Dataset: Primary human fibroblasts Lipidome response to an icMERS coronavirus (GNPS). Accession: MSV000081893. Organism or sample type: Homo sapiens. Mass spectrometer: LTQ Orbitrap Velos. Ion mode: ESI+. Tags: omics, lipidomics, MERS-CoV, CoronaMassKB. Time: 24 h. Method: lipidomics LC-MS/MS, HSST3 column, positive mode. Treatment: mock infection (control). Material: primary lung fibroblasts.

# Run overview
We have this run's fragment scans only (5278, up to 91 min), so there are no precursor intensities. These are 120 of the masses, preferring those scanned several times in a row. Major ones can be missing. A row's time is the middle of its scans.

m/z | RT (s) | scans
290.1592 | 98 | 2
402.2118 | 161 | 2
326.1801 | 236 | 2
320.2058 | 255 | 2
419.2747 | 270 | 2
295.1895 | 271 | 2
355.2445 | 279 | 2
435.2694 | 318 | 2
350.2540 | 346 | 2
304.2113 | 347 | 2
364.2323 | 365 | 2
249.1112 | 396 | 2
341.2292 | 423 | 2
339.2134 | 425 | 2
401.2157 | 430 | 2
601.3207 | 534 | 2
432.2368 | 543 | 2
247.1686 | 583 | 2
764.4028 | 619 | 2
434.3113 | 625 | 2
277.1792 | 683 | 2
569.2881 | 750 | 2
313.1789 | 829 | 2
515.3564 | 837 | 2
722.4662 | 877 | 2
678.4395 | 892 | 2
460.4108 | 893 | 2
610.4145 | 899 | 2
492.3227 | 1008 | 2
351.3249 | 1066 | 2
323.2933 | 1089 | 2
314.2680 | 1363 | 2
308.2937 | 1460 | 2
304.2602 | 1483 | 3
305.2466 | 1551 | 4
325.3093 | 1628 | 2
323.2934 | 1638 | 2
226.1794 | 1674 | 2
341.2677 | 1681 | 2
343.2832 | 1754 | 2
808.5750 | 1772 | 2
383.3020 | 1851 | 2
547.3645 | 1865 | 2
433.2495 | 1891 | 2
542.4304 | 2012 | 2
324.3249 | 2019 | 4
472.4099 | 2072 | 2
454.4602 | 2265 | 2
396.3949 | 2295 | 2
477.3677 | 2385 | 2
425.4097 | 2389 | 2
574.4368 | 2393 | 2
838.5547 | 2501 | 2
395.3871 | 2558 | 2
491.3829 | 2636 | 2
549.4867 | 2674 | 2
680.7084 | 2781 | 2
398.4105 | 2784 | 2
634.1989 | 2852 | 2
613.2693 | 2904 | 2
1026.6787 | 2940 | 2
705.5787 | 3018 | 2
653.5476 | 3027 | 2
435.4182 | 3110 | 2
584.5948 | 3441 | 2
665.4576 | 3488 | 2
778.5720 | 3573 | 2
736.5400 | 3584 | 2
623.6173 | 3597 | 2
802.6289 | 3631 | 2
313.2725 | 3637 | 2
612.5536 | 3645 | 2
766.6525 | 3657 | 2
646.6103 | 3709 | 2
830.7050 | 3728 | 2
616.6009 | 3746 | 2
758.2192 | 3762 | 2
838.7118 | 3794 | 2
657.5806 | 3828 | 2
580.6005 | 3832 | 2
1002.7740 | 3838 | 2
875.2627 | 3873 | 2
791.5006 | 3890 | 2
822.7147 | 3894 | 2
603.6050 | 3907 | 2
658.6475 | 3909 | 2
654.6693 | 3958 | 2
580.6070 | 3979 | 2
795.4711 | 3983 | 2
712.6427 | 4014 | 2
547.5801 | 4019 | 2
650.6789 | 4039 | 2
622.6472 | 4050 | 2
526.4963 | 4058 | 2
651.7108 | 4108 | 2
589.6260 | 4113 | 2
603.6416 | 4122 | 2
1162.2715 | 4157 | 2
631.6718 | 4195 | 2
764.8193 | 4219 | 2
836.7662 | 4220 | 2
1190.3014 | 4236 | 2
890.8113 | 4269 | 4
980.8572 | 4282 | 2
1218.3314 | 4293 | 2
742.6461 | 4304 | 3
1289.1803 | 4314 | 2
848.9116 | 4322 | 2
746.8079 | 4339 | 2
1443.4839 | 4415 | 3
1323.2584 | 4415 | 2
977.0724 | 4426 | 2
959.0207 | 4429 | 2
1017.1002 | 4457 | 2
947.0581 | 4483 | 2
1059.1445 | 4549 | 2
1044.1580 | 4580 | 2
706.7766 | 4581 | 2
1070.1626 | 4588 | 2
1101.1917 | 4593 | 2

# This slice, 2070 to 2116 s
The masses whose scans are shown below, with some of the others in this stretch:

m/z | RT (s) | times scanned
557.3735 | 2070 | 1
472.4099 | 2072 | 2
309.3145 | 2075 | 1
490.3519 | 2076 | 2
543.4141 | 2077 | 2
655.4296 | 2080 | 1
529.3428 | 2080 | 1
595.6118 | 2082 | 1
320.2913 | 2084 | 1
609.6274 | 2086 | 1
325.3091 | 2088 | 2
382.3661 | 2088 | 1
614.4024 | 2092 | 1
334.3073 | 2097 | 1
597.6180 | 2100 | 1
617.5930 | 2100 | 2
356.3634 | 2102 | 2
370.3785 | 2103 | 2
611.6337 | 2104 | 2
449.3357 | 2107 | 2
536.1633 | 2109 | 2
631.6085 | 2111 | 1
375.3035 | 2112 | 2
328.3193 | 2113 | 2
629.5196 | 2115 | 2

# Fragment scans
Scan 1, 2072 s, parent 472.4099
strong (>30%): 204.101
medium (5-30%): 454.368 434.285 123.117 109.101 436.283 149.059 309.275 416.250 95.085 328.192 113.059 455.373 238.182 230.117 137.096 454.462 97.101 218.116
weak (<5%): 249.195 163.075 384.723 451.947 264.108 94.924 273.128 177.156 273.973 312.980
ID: Low-mass fragments fit 137.096 C9H13O+, 123.117 C9H15+, 113.059 C6H9O2+, 109.101 C8H13+, 97.101 C7H13+, 95.085 C7H11+.

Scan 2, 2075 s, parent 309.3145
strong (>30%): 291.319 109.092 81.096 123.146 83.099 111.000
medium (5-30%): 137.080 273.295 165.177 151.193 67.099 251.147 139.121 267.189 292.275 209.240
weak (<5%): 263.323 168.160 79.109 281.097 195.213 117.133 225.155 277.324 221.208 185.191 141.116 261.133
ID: The ion is C21H41O+. A better scan would help confirm this. Some main peaks are unassigned, so the spectrum may be mixed.

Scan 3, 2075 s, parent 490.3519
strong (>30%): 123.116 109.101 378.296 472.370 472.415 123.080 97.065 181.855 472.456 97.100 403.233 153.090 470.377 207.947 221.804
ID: Best ion formula, uncertain: C29H48NO5+.

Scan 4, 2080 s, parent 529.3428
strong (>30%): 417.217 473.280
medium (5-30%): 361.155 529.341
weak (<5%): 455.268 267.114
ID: Best ion formula, uncertain: C32H50O4P+. Estimated probability 0.52.
Assigned peaks:
  361.155 C20H26O4P+
  417.217 C24H34O4P+
  473.280 C28H42O4P+ (C4H8 lost)
  529.341 C32H50O4P+ (precursor)

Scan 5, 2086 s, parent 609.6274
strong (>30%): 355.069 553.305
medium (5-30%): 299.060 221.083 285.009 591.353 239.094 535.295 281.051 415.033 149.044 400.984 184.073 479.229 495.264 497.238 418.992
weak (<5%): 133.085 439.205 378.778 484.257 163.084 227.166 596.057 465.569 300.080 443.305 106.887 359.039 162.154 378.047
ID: Likely siloxane background ion. Estimated probability 0.95.

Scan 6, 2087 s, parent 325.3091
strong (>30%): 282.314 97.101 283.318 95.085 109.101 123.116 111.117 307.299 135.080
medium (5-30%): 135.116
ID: C21H41O2+; most likely C21H40O2 as [M+H]+. No structure assigned. Estimated probability 0.71.
Assigned peaks:
  95.085 C7H11+
  97.101 C7H13+
  109.101 C8H13+
  111.117 C8H15+
  123.116 C9H15+
  135.116 C10H15+
  307.299 C21H39O+ (H2O lost)

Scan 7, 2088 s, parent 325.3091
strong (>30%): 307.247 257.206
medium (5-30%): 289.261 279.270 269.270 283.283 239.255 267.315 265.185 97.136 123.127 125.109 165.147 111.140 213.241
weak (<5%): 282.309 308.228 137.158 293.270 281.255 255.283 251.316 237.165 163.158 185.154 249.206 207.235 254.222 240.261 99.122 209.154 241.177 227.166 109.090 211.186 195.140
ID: Best ion formula, uncertain: C21H41O2+. A better scan would help confirm this. Some main peaks are unassigned, so the spectrum may be mixed.

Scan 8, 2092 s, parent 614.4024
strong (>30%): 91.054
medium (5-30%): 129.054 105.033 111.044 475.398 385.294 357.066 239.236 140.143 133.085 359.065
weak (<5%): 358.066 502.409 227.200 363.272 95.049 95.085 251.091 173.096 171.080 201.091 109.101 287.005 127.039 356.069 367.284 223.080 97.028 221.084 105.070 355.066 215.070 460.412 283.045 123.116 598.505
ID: C36H56NO7+; most likely C36H52O7 as [M+NH4]+. No structure assigned. Estimated probability 0.85.
Ranked candidates for C36H52O7 [M+NH4]+:
  CCCCCCCCCCCCCCCC(=O)OCC(O)C1OC(c2ccccc2)OC2COC(c3ccccc3)OC21: 0.18
  CC(C)CCCCCCCCCCCCC(=O)OCC(O)C1OC(c2ccccc2)OC2COC(c3ccccc3)OC21: 0.10
  not listed: 0.72
Assigned peaks:
  91.054 C7H7+
  105.033 C7H5O+
  111.044 C6H7O2+
  129.054 C6H9O3+
  239.236 C16H31O+
  385.294 C22H41O5+

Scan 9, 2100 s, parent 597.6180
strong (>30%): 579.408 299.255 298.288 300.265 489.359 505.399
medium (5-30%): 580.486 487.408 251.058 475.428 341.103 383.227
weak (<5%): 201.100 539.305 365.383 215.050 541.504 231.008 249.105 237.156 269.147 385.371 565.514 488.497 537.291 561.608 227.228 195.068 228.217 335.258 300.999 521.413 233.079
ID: Best ion formula, uncertain: C38H79N2O2+. The selected precursor is its M+2 isotope peak.

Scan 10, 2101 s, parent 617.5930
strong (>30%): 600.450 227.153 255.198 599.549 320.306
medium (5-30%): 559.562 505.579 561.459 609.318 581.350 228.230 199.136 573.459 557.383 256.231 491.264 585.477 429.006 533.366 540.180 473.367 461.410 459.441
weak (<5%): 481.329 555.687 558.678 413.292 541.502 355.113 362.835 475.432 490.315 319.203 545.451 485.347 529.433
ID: The ion is C38H78N2NaO2+. Another ion of the same compound would help confirm this.

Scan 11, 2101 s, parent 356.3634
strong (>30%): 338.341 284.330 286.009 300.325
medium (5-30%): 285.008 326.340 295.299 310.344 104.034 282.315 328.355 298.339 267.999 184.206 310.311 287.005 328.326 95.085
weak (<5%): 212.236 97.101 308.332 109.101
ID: Low-mass fragments fit 104.034 C3H6NO3+, 95.085 C7H11+.

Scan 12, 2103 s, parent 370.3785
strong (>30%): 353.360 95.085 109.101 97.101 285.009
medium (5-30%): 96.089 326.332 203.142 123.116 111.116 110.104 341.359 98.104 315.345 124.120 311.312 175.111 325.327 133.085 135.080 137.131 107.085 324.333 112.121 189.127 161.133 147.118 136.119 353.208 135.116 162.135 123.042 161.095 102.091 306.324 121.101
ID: Low-mass fragments fit 161.133 C12H17+, 137.131 C10H17+, 135.116 C10H15+, 135.080 C9H11O+, 123.116 C9H15+, 121.101 C9H13+, 111.116 C8H15+, 109.101 C8H13+, 107.085 C8H11+, 97.101 C7H13+, 95.085 C7H11+.

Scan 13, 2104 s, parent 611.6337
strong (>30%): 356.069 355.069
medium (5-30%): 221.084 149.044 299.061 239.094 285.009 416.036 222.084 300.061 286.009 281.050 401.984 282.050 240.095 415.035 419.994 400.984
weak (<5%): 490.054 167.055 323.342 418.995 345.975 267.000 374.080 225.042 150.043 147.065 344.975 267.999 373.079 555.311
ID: Likely siloxane background ion. Estimated probability 0.95.

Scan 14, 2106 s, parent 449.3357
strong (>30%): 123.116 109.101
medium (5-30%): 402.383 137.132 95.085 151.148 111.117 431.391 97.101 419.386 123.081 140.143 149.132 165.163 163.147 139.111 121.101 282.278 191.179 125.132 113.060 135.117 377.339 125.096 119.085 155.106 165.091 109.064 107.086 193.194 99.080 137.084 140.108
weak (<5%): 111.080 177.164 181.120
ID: Candidate ion formulas, none certain: C26H45N2O4+, score 0.54. The first would be C26H44N2O4 as [M+H]+. If C26H45N2O4+: assigned ions: 377.339 C25H45O2+, 282.278 C18H36NO+, 193.194 C14H25+, 191.179 C14H23+, 165.163 C12H21+, 165.091 C10H13O2+, 163.147 C12H19+, 155.106 C9H15O2+, 151.148 C11H19+, 149.132 C11H17+, 140.143 C9H18N+, 140.108 C8H14NO+, 139.111 C9H15O+, 137.132 C10H17+, 135.117 C10H15+, 125.132 C9H17+, 125.096 C8H13O+, 123.116 C9H15+, 123.081 C8H11O+, 121.101 C9H13+, 119.085 C9H11+, 113.060 C6H9O2+, 111.117 C8H15+, 111.080 C7H11O+, 109.101 C8H13+, 109.064 C7H9O+, 107.086 C8H11+, 99.080 C6H11O+, 97.101 C7H13+, 95.085 C7H11+.

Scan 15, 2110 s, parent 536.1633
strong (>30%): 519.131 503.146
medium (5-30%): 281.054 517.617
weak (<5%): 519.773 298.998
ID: Likely siloxane background ion. A better scan would help confirm this. Estimated probability 0.93.

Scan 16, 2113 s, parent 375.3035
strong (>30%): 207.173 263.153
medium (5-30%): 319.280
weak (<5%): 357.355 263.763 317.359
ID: Best ion formula, uncertain: C28H39+. A better scan would help confirm this. Some main peaks are unassigned, so the spectrum may be mixed.

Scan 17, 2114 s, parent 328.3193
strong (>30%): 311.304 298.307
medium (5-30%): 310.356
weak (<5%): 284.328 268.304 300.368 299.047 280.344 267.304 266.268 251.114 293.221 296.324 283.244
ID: Best ion formula, uncertain: C20H42NO2+.

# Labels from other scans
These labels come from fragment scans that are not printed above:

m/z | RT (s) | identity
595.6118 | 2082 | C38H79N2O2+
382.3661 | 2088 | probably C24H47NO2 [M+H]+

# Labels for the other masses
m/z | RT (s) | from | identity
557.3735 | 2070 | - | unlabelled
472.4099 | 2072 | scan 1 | unlabelled
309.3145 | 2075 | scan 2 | probably C21H41O+ (the spectrum may be mixed)
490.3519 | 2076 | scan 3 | tentatively C29H48NO5+
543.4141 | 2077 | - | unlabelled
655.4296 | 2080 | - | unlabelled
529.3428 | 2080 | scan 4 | tentatively C32H50O4P+
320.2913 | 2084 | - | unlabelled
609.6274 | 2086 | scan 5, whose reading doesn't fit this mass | unlabelled
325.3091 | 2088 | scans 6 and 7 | probably C21H40O2 [M+H]+
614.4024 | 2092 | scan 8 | probably C36H52O7 [M+NH4]+
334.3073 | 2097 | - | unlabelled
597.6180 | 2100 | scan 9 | perhaps an isotope peak of C38H79N2O2+
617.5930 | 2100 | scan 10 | probably C38H78N2NaO2+
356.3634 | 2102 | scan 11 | unlabelled
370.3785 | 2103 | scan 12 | unlabelled
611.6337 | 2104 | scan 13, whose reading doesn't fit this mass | unlabelled
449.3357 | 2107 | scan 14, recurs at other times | unlabelled (perhaps background, or a peak's tail)
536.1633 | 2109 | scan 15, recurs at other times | probably a siloxane background ion (perhaps background, or a peak's tail)
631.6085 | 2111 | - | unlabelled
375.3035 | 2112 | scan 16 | tentatively C28H39+ (the spectrum may be mixed)
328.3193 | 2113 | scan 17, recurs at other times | tentatively C20H42NO2+ (perhaps background, or a peak's tail)
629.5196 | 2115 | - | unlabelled